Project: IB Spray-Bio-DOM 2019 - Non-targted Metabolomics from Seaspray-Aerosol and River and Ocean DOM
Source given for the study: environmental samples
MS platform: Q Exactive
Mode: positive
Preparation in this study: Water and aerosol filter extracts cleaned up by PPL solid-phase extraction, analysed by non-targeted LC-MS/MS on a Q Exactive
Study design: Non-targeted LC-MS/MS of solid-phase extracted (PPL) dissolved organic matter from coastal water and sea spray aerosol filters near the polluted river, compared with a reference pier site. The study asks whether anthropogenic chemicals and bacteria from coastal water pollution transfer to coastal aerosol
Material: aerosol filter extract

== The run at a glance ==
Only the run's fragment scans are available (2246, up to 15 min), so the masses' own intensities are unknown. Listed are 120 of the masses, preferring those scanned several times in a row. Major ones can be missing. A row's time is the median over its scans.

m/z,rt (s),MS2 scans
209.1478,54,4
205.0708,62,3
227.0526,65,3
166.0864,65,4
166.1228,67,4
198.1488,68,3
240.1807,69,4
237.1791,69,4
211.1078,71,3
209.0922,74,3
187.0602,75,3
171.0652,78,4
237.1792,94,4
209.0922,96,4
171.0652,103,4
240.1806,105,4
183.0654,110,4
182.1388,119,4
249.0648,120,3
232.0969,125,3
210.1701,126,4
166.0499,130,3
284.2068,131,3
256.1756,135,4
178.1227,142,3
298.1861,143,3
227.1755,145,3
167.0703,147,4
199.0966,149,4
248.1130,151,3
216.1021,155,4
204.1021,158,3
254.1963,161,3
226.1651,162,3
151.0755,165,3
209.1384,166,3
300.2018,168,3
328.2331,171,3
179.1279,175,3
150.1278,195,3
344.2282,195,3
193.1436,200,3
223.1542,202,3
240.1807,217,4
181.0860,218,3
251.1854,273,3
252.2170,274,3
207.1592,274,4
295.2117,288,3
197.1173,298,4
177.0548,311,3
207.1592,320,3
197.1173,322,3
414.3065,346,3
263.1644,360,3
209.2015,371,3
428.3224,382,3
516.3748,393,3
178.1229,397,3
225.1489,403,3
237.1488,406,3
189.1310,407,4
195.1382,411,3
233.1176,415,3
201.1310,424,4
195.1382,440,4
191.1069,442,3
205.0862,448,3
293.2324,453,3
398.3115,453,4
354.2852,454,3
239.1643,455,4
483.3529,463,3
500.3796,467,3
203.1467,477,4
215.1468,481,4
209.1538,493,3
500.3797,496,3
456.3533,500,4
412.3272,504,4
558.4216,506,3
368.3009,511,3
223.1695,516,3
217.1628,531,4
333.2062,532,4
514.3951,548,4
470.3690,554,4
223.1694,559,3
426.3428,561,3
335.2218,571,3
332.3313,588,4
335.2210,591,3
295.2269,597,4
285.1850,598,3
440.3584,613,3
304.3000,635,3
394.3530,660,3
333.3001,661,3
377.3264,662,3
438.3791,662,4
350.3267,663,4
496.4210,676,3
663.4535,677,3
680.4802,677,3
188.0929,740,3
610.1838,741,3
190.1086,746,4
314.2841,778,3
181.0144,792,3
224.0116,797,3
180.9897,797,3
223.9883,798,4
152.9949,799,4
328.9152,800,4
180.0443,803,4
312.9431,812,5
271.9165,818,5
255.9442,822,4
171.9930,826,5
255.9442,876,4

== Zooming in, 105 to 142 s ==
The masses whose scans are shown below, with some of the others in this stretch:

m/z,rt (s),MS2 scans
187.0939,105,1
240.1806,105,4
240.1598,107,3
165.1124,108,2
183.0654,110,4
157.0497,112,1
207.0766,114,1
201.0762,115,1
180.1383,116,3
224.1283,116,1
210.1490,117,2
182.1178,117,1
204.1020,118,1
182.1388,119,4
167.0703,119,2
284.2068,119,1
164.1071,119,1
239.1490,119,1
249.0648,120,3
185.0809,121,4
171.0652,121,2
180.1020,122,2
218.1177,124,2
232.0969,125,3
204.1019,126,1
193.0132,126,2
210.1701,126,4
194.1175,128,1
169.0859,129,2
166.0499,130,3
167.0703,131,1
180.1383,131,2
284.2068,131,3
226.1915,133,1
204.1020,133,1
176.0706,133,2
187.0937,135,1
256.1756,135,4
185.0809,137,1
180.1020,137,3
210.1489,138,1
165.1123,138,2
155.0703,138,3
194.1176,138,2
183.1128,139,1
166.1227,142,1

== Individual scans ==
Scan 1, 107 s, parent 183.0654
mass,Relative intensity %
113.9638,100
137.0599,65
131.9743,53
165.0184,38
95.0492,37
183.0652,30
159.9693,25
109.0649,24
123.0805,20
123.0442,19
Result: Composition C9H11O4+; not identified further.

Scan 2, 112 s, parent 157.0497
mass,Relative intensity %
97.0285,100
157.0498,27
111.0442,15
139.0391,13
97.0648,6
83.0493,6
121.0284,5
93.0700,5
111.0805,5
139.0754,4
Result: C7H9O4+; most likely C7H8O4 as [M+H]+. No structure assigned. Confidence 0.87.
Annotated peaks: m/z 83.0493 C5H7O+ loss of C2H2O3; m/z 97.0285 C5H5O2+ loss of C2H4O2; m/z 111.0442 C6H7O2+ loss of CH2O2; m/z 121.0284 C7H5O2+ loss of 2 H2O; m/z 139.0391 C7H7O3+ loss of H2O; m/z 157.0498 C7H9O4+ precursor

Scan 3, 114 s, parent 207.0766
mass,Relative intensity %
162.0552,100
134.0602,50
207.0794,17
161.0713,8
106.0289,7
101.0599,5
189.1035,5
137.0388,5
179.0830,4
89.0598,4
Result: Composition C10H11N2O3+; not identified further. Confidence 0.99.
Annotated peaks: m/z 106.0289 C6H4NO+; m/z 134.0602 C8H8NO+ loss of C2H3NO2; m/z 161.0713 C9H9N2O+ loss of CH2O2; m/z 162.0552 C9H8NO2+ loss of CH3NO

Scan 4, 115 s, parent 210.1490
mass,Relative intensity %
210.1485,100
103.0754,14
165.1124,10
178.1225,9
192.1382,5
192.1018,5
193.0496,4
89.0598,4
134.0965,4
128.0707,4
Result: Tentative composition C12H20NO2+. Confidence 0.83.
Annotated peaks: m/z 103.0754 C5H11O2+; m/z 128.0707 C6H10NO2+ loss of C6H10; m/z 134.0965 C9H12N+ loss of C3H8O2; m/z 178.1225 C11H16NO+ loss of CH4O; m/z 192.1382 C12H18NO+ loss of H2O; m/z 210.1485 C12H20NO2+ precursor

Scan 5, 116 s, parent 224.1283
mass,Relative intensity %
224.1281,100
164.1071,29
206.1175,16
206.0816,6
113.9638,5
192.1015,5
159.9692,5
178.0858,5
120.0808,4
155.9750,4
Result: Composition C12H18NO3+; not identified further. Confidence 0.98.
Annotated peaks: m/z 120.0808 C8H10N+; m/z 164.1071 C10H14NO+ loss of C2H4O2; m/z 178.0858 C10H12NO2+ loss of C2H6O; m/z 192.1015 C11H14NO2+ loss of CH4O; m/z 206.1175 C12H16NO2+ loss of H2O; m/z 224.1281 C12H18NO3+ precursor

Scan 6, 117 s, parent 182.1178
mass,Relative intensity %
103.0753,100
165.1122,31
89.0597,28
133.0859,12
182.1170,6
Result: Composition C10H16NO2+; not identified further. Confidence 1.00.
Annotated peaks: m/z 103.0753 C5H11O2+ loss of C5H5N; m/z 182.1170 C10H16NO2+ precursor

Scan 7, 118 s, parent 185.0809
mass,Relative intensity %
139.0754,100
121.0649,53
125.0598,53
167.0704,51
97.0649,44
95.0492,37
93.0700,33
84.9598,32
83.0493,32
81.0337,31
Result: C9H13O4+; most likely C9H12O4 as [M+H]+. No structure assigned. Confidence 0.78.
Annotated peaks: m/z 81.0337 C5H5O+; m/z 83.0493 C5H7O+; m/z 93.0700 C7H9+ loss of C2H4O4; m/z 95.0492 C6H7O+ loss of C3H6O3; m/z 97.0649 C6H9O+ loss of C3H4O3; m/z 121.0649 C8H9O+ loss of CH2O2 + H2O; m/z 125.0598 C7H9O2+ loss of C2H4O2; m/z 139.0754 C8H11O2+ loss of CH2O2; m/z 167.0704 C9H11O3+ loss of H2O

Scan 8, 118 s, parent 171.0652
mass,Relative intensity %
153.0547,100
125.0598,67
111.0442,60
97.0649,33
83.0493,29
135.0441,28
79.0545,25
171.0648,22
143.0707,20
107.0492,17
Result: Composition C8H11O4+; not identified further. Confidence 1.00.
Annotated peaks: m/z 79.0545 C6H7+ loss of C2H4O4; m/z 83.0493 C5H7O+ loss of C3H4O3; m/z 97.0649 C6H9O+ loss of C2H2O3; m/z 107.0492 C7H7O+ loss of CH2O2 + H2O; m/z 111.0442 C6H7O2+ loss of C2H4O2; m/z 125.0598 C7H9O2+ loss of CH2O2; m/z 135.0441 C8H7O2+ loss of 2 H2O; m/z 143.0707 C7H11O3+ loss of CO; m/z 153.0547 C8H9O3+ loss of H2O; m/z 171.0648 C8H11O4+ precursor

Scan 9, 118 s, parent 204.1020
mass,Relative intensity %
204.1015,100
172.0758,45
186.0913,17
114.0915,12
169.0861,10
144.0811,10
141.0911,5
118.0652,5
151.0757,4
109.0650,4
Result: Composition C12H14NO2+; not identified further. Confidence 1.00.
Annotated peaks: m/z 109.0650 C7H9O+ loss of C5H5NO; m/z 118.0652 C8H8N+ loss of C4H6O2; m/z 144.0811 C10H10N+ loss of C2H4O2; m/z 151.0757 C9H11O2+ loss of C3H3N; m/z 172.0758 C11H10NO+ loss of CH4O; m/z 186.0913 C12H12NO+ loss of H2O; m/z 204.1015 C12H14NO2+ precursor

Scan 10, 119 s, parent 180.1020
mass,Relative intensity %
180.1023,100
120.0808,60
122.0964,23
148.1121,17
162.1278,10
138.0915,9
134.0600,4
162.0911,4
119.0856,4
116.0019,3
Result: C10H14NO2+; most likely C10H13NO2 as [M+H]+. No structure assigned. Confidence 0.84.
Candidates for C10H13NO2 [M+H]+, with the chance of each: N-(2,6-Dimethylphenyl)-2-hydroxyacetamide, Cc1cccc(C)c1NC(=O)CO 0.16; none of these 0.84
Annotated peaks: m/z 119.0856 C9H11+ loss of CH3NO2; m/z 120.0808 C8H10N+ loss of C2H4O2; m/z 122.0964 C8H12N+ loss of C2H2O2; m/z 134.0600 C8H8NO+ loss of C2H6O; m/z 138.0915 C8H12NO+ loss of C2H2O; m/z 162.0911 C10H12NO+ loss of H2O; m/z 180.1023 C10H14NO2+ precursor

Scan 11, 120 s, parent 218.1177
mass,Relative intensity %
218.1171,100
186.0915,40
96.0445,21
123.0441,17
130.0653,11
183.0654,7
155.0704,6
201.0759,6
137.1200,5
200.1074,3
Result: Composition C13H16NO2+; not identified further. Confidence 1.00.
Annotated peaks: m/z 96.0445 C5H6NO+; m/z 123.0441 C7H7O2+ loss of C6H9N; m/z 130.0653 C9H8N+ loss of C4H8O2; m/z 186.0915 C12H12NO+ loss of CH4O; m/z 200.1074 C13H14NO+ loss of H2O; m/z 218.1171 C13H16NO2+ precursor

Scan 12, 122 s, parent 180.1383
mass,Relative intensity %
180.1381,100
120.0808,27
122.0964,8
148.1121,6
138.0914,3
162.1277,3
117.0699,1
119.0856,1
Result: Composition C11H18NO+; not identified further. Confidence 1.00.
Annotated peaks: m/z 117.0699 C9H9+; m/z 119.0856 C9H11+ loss of C2H7NO; m/z 120.0808 C8H10N+ loss of C3H8O; m/z 122.0964 C8H12N+ loss of C3H6O; m/z 138.0914 C8H12NO+ loss of C3H6; m/z 148.1121 C10H14N+ loss of CH4O; m/z 162.1277 C11H16N+ loss of H2O; m/z 180.1381 C11H18NO+ precursor

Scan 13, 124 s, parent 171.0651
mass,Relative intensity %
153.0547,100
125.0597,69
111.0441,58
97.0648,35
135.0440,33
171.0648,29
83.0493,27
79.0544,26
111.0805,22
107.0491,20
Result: Composition C8H11O4+; not identified further. Confidence 1.00.
Annotated peaks: m/z 79.0544 C6H7+ loss of C2H4O4; m/z 83.0493 C5H7O+ loss of C3H4O3; m/z 97.0648 C6H9O+ loss of C2H2O3; m/z 107.0491 C7H7O+ loss of CH2O2 + H2O; m/z 111.0441 C6H7O2+ loss of C2H4O2; m/z 125.0597 C7H9O2+ loss of CH2O2; m/z 135.0440 C8H7O2+ loss of 2 H2O; m/z 153.0547 C8H9O3+ loss of H2O; m/z 171.0648 C8H11O4+ precursor

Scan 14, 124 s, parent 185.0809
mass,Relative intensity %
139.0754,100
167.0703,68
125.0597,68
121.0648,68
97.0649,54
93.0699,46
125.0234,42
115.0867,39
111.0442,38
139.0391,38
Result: C9H13O4+; most likely C9H12O4 as [M+H]+. No structure assigned. Confidence 0.78.
Annotated peaks: m/z 93.0699 C7H9+ loss of C2H4O4; m/z 97.0649 C6H9O+ loss of C3H4O3; m/z 111.0442 C6H7O2+ loss of C3H6O2; m/z 121.0648 C8H9O+ loss of CH2O2 + H2O; m/z 125.0234 C6H5O3+ loss of C3H8O; m/z 125.0597 C7H9O2+ loss of C2H4O2; m/z 139.0391 C7H7O3+ loss of C2H6O; m/z 139.0754 C8H11O2+ loss of CH2O2; m/z 167.0703 C9H11O3+ loss of H2O

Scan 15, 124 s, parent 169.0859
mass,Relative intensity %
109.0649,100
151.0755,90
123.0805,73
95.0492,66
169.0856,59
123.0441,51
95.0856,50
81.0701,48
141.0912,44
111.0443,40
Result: Composition C9H13O3+; not identified further. Confidence 1.00.
Annotated peaks: m/z 81.0701 C6H9+ loss of C3H4O3; m/z 95.0492 C6H7O+ loss of C3H6O2; m/z 95.0856 C7H11+ loss of C2H2O3; m/z 109.0649 C7H9O+ loss of C2H4O2; m/z 111.0443 C6H7O2+ loss of C3H6O; m/z 123.0441 C7H7O2+ loss of C2H6O; m/z 123.0805 C8H11O+ loss of CH2O2; m/z 141.0912 C8H13O2+ loss of CO; m/z 151.0755 C9H11O2+ loss of H2O; m/z 169.0856 C9H13O3+ precursor

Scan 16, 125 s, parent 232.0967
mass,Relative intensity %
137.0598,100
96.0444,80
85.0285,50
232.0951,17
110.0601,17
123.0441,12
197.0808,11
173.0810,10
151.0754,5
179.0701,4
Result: Composition C13H14NO3+; not identified further. Confidence 0.99.
Annotated peaks: m/z 85.0285 C4H5O2+; m/z 96.0444 C5H6NO+; m/z 110.0601 C6H8NO+; m/z 123.0441 C7H7O2+; m/z 137.0598 C8H9O2+ loss of C5H5NO; m/z 151.0754 C9H11O2+ loss of C4H3NO; m/z 179.0701 C10H11O3+ loss of C3H3N; m/z 232.0951 C13H14NO3+ precursor

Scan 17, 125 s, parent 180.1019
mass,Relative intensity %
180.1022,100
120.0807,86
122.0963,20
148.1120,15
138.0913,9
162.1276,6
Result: Composition C10H14NO2+; not identified further. Confidence 1.00.
Annotated peaks: m/z 120.0807 C8H10N+ loss of C2H4O2; m/z 122.0963 C8H12N+ loss of C2H2O2; m/z 138.0913 C8H12NO+ loss of C2H2O; m/z 180.1022 C10H14NO2+ precursor

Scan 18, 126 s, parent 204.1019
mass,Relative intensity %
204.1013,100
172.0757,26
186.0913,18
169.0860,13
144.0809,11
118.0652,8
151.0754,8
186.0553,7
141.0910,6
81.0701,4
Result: Composition C12H14NO2+; not identified further. Confidence 1.00.
Annotated peaks: m/z 81.0701 C6H9+; m/z 118.0652 C8H8N+ loss of C4H6O2; m/z 144.0809 C10H10N+ loss of C2H4O2; m/z 151.0754 C9H11O2+ loss of C3H3N; m/z 172.0757 C11H10NO+ loss of CH4O; m/z 186.0913 C12H12NO+ loss of H2O; m/z 204.1013 C12H14NO2+ precursor

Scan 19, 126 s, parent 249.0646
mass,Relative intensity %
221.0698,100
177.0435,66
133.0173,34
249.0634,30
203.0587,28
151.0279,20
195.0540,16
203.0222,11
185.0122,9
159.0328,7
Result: Probably not a sample metabolite as such: calcium adduct ion, CaC8H17O6+. Confidence 0.62.

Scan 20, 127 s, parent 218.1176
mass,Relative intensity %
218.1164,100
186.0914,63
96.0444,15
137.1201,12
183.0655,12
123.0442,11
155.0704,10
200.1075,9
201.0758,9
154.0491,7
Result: Composition C13H16NO2+; not identified further. Confidence 1.00.
Annotated peaks: m/z 96.0444 C5H6NO+; m/z 123.0442 C7H7O2+ loss of C6H9N; m/z 186.0914 C12H12NO+ loss of CH4O; m/z 200.1075 C13H14NO+ loss of H2O; m/z 218.1164 C13H16NO2+ precursor

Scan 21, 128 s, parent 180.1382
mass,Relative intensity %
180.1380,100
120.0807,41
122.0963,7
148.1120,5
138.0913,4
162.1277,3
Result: Composition C11H18NO+; not identified further. Confidence 1.00.
Annotated peaks: m/z 120.0807 C8H10N+ loss of C3H8O; m/z 122.0963 C8H12N+ loss of C3H6O; m/z 138.0913 C8H12NO+ loss of C3H6; m/z 148.1120 C10H14N+ loss of CH4O; m/z 162.1277 C11H16N+ loss of H2O; m/z 180.1380 C11H18NO+ precursor

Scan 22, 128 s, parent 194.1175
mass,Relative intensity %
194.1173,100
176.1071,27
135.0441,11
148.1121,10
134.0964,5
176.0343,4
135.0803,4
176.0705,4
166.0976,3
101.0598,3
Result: Composition C11H16NO2+; not identified further. Confidence 0.99.
Annotated peaks: m/z 101.0598 C5H9O2+ loss of C6H7N; m/z 134.0964 C9H12N+ loss of C2H4O2; m/z 135.0441 C8H7O2+ loss of C3H9N; m/z 135.0803 C9H11O+ loss of C2H5NO; m/z 148.1121 C10H14N+ loss of CH2O2; m/z 176.1071 C11H14NO+ loss of H2O; m/z 194.1173 C11H16NO2+ precursor

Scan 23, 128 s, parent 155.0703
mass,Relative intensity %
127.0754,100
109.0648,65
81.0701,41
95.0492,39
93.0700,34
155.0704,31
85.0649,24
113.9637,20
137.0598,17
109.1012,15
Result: Composition C8H11O3+; not identified further. Confidence 0.99.
Annotated peaks: m/z 81.0701 C6H9+ loss of C2H2O3; m/z 85.0649 C5H9O+ loss of C3H2O2; m/z 93.0700 C7H9+ loss of CH2O3; m/z 95.0492 C6H7O+ loss of C2H4O2; m/z 109.0648 C7H9O+ loss of CH2O2; m/z 127.0754 C7H11O2+ loss of CO; m/z 137.0598 C8H9O2+ loss of H2O; m/z 155.0704 C8H11O3+ precursor

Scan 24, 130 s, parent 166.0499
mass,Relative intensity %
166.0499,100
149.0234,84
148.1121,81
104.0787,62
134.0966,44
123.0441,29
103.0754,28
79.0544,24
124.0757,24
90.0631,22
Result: Composition C8H8NO3+; not identified further.

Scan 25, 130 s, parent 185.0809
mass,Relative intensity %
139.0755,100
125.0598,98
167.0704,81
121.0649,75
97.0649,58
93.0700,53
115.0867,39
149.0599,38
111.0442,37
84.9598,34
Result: C9H13O4+; most likely C9H12O4 as [M+H]+. No structure assigned. Confidence 0.79.
Annotated peaks: m/z 93.0700 C7H9+ loss of C2H4O4; m/z 97.0649 C6H9O+ loss of C3H4O3; m/z 111.0442 C6H7O2+ loss of C3H6O2; m/z 121.0649 C8H9O+ loss of CH2O2 + H2O; m/z 125.0598 C7H9O2+ loss of C2H4O2; m/z 139.0755 C8H11O2+ loss of CH2O2; m/z 149.0599 C9H9O2+ loss of 2 H2O; m/z 167.0704 C9H11O3+ loss of H2O

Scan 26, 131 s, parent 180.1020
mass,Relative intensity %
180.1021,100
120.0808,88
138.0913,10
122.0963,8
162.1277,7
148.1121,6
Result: Composition C10H14NO2+; not identified further. Confidence 1.00.
Annotated peaks: m/z 120.0808 C8H10N+ loss of C2H4O2; m/z 122.0963 C8H12N+ loss of C2H2O2; m/z 138.0913 C8H12NO+ loss of C2H2O; m/z 180.1021 C10H14NO2+ precursor

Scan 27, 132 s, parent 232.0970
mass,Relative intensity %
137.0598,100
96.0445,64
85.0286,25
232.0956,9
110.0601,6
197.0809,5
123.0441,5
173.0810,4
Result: Composition C13H14NO3+; not identified further. Confidence 0.99.
Annotated peaks: m/z 85.0286 C4H5O2+; m/z 96.0445 C5H6NO+; m/z 110.0601 C6H8NO+; m/z 123.0441 C7H7O2+; m/z 137.0598 C8H9O2+ loss of C5H5NO; m/z 232.0956 C13H14NO3+ precursor

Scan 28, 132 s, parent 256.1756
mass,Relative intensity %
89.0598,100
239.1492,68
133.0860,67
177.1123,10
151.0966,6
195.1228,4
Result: pentaethylene glycol, OCCOCCOCCOCCOCCO; C10H22O6, [M+NH4]+. No standard was run. Confidence 0.91. Likely class: Organooxygen compounds.
Candidates for C10H22O6 [M+NH4]+, with the chance of each: pentaethylene glycol, OCCOCCOCCOCCOCCO 0.91; none of these 0.09
Annotated peaks: m/z 89.0598 C4H9O2+; m/z 133.0860 C6H13O3+; m/z 151.0966 C6H15O4+; m/z 177.1123 C8H17O4+; m/z 195.1228 C8H19O5+ loss of C2H7NO; m/z 239.1492 C10H23O6+ loss of NH3

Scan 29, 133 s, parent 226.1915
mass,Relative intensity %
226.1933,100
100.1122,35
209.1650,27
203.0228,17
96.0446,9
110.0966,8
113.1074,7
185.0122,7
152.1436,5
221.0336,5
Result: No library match. No confident formula. Mass differences fit NH3 to 209.1650. Fragments with one fitting formula: 152.1436 C10H18N+, 113.1074 C6H13N2+, 110.0966 C7H12N+, 100.1122 C6H14N+, 96.0446 C5H6NO+.

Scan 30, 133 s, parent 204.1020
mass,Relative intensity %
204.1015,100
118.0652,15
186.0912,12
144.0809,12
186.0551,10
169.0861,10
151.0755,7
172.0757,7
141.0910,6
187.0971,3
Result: Composition C12H14NO2+; not identified further. Confidence 1.00.
Annotated peaks: m/z 118.0652 C8H8N+ loss of C4H6O2; m/z 144.0809 C10H10N+ loss of C2H4O2; m/z 151.0755 C9H11O2+ loss of C3H3N; m/z 172.0757 C11H10NO+ loss of CH4O; m/z 186.0912 C12H12NO+ loss of H2O; m/z 204.1015 C12H14NO2+ precursor

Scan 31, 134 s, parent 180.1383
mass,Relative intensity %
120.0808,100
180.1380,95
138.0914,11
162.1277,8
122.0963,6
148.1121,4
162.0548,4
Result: Composition C11H18NO+; not identified further. Confidence 1.00.
Annotated peaks: m/z 120.0808 C8H10N+ loss of C3H8O; m/z 122.0963 C8H12N+ loss of C3H6O; m/z 138.0914 C8H12NO+ loss of C3H6; m/z 148.1121 C10H14N+ loss of CH4O; m/z 162.1277 C11H16N+ loss of H2O; m/z 180.1380 C11H18NO+ precursor

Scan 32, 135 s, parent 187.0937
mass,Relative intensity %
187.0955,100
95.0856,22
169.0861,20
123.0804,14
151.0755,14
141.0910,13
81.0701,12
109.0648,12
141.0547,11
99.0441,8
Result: Tentative composition C7H16NaO4+. This ion alone may not settle the call.

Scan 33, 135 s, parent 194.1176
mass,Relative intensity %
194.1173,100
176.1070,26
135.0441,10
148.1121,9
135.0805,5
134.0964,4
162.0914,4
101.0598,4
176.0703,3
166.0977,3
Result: Composition C11H16NO2+; not identified further. Confidence 0.99.
Annotated peaks: m/z 101.0598 C5H9O2+ loss of C6H7N; m/z 134.0964 C9H12N+ loss of C2H4O2; m/z 135.0441 C8H7O2+ loss of C3H9N; m/z 135.0805 C9H11O+ loss of C2H5NO; m/z 148.1121 C10H14N+ loss of CH2O2; m/z 162.0914 C10H12NO+ loss of CH4O; m/z 176.1070 C11H14NO+ loss of H2O; m/z 194.1173 C11H16NO2+ precursor

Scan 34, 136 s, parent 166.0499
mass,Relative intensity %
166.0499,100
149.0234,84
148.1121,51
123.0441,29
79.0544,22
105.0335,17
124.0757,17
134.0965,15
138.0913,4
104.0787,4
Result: Composition C8H8NO3+; not identified further. Confidence 1.00.
Annotated peaks: m/z 79.0544 C6H7+ loss of C2HNO3; m/z 105.0335 C7H5O+ loss of CH3NO2; m/z 123.0441 C7H7O2+ loss of HNCO; m/z 149.0234 C8H5O3+ loss of NH3; m/z 166.0499 C8H8NO3+ precursor

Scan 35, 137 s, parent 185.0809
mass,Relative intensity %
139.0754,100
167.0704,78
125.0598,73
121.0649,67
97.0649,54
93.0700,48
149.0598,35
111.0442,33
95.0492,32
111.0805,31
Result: C9H13O4+; most likely C9H12O4 as [M+H]+. No structure assigned. Confidence 0.80.
Annotated peaks: m/z 93.0700 C7H9+ loss of C2H4O4; m/z 95.0492 C6H7O+ loss of C3H6O3; m/z 97.0649 C6H9O+ loss of C3H4O3; m/z 111.0442 C6H7O2+ loss of C3H6O2; m/z 111.0805 C7H11O+ loss of C2H2O3; m/z 121.0649 C8H9O+ loss of CH2O2 + H2O; m/z 125.0598 C7H9O2+ loss of C2H4O2; m/z 139.0754 C8H11O2+ loss of CH2O2; m/z 149.0598 C9H9O2+ loss of 2 H2O; m/z 167.0704 C9H11O3+ loss of H2O

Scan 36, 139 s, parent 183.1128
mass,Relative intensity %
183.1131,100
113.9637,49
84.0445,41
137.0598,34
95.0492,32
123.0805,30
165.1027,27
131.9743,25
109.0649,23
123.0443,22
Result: Tentative composition C9H15N2O2+. Confidence 0.65.
Annotated peaks: m/z 84.0445 C4H6NO+ loss of C5H9NO; m/z 95.0492 C6H7O+ loss of C3H8N2O; m/z 109.0649 C7H9O+ loss of C2H6N2O; m/z 123.0443 C7H7O2+ loss of C2H8N2; m/z 123.0805 C8H11O+ loss of CH4N2O; m/z 137.0598 C8H9O2+ loss of CH6N2; m/z 165.1027 C9H13N2O+ loss of H2O; m/z 183.1131 C9H15N2O2+ precursor

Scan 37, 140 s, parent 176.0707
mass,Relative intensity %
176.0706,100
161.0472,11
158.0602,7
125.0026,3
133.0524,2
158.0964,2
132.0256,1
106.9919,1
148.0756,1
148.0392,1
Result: C10H10NO2+; most likely C10H9NO2 as [M+H]+. No structure assigned. Confidence 0.86.
Annotated peaks: m/z 133.0524 C8H7NO+•; m/z 148.0392 C8H6NO2+ loss of C2H4; m/z 148.0756 C9H10NO+ loss of CO; m/z 158.0602 C10H8NO+ loss of H2O; m/z 161.0472 C9H7NO2+•; m/z 176.0706 C10H10NO2+ precursor

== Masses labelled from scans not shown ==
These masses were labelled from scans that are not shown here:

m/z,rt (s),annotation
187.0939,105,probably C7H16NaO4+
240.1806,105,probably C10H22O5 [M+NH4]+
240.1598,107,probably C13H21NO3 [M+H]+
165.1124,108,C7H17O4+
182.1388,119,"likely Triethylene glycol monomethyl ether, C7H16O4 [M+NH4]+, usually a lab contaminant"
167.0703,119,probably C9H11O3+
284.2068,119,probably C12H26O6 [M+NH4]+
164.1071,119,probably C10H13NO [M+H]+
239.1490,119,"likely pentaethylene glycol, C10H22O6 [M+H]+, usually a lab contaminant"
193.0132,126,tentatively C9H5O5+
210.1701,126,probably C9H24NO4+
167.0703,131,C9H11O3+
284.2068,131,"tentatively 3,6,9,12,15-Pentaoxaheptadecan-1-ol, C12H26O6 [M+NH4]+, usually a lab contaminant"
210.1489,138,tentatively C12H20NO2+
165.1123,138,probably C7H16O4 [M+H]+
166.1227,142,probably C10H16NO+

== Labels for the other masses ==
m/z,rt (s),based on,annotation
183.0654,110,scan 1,probably C9H11O4+
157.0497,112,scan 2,probably C7H8O4 [M+H]+
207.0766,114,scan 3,C10H11N2O3+
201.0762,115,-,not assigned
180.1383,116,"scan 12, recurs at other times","C11H18NO+ (perhaps background, or a peak's tail)"
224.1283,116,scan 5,C12H18NO3+
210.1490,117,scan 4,tentatively C12H20NO2+
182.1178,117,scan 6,C10H16NO2+
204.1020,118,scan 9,C12H14NO2+
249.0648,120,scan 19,probably a calcium adduct ion
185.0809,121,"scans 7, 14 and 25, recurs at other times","probably C9H12O4 [M+H]+ (perhaps background, or a peak's tail)"
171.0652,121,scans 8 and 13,C8H11O4+
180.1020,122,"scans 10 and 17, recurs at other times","probably C10H13NO2 [M+H]+ (perhaps background, or a peak's tail)"
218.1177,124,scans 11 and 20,C13H16NO2+
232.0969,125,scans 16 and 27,C13H14NO3+
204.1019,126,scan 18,C12H14NO2+
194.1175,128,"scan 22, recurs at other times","C11H16NO2+ (perhaps background, or a peak's tail)"
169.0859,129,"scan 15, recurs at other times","C9H13O3+ (perhaps background, or a peak's tail)"
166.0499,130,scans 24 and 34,probably C8H8NO3+
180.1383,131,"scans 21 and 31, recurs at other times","C11H18NO+ (perhaps background, or a peak's tail)"
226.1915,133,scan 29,not assigned
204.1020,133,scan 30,C12H14NO2+
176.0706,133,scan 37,probably C10H9NO2 [M+H]+
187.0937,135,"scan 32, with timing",probably [M+Na]+ of the molecule that gives 165.1123 (C7H16O4)
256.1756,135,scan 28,"pentaethylene glycol, C10H22O6 [M+NH4]+, usually a lab contaminant"
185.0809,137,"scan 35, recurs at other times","probably C9H12O4 [M+H]+ (perhaps background, or a peak's tail)"
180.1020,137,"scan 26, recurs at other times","C10H14NO2+ (perhaps background, or a peak's tail)"
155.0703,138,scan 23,C8H11O3+
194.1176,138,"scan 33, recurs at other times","C11H16NO2+ (perhaps background, or a peak's tail)"
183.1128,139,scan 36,tentatively C9H15N2O2+

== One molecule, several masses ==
- At 138 s, 2 masses probably come from one molecule, C7H16O4: 165.1123 [M+H]+ and 187.0937 [M+Na]+.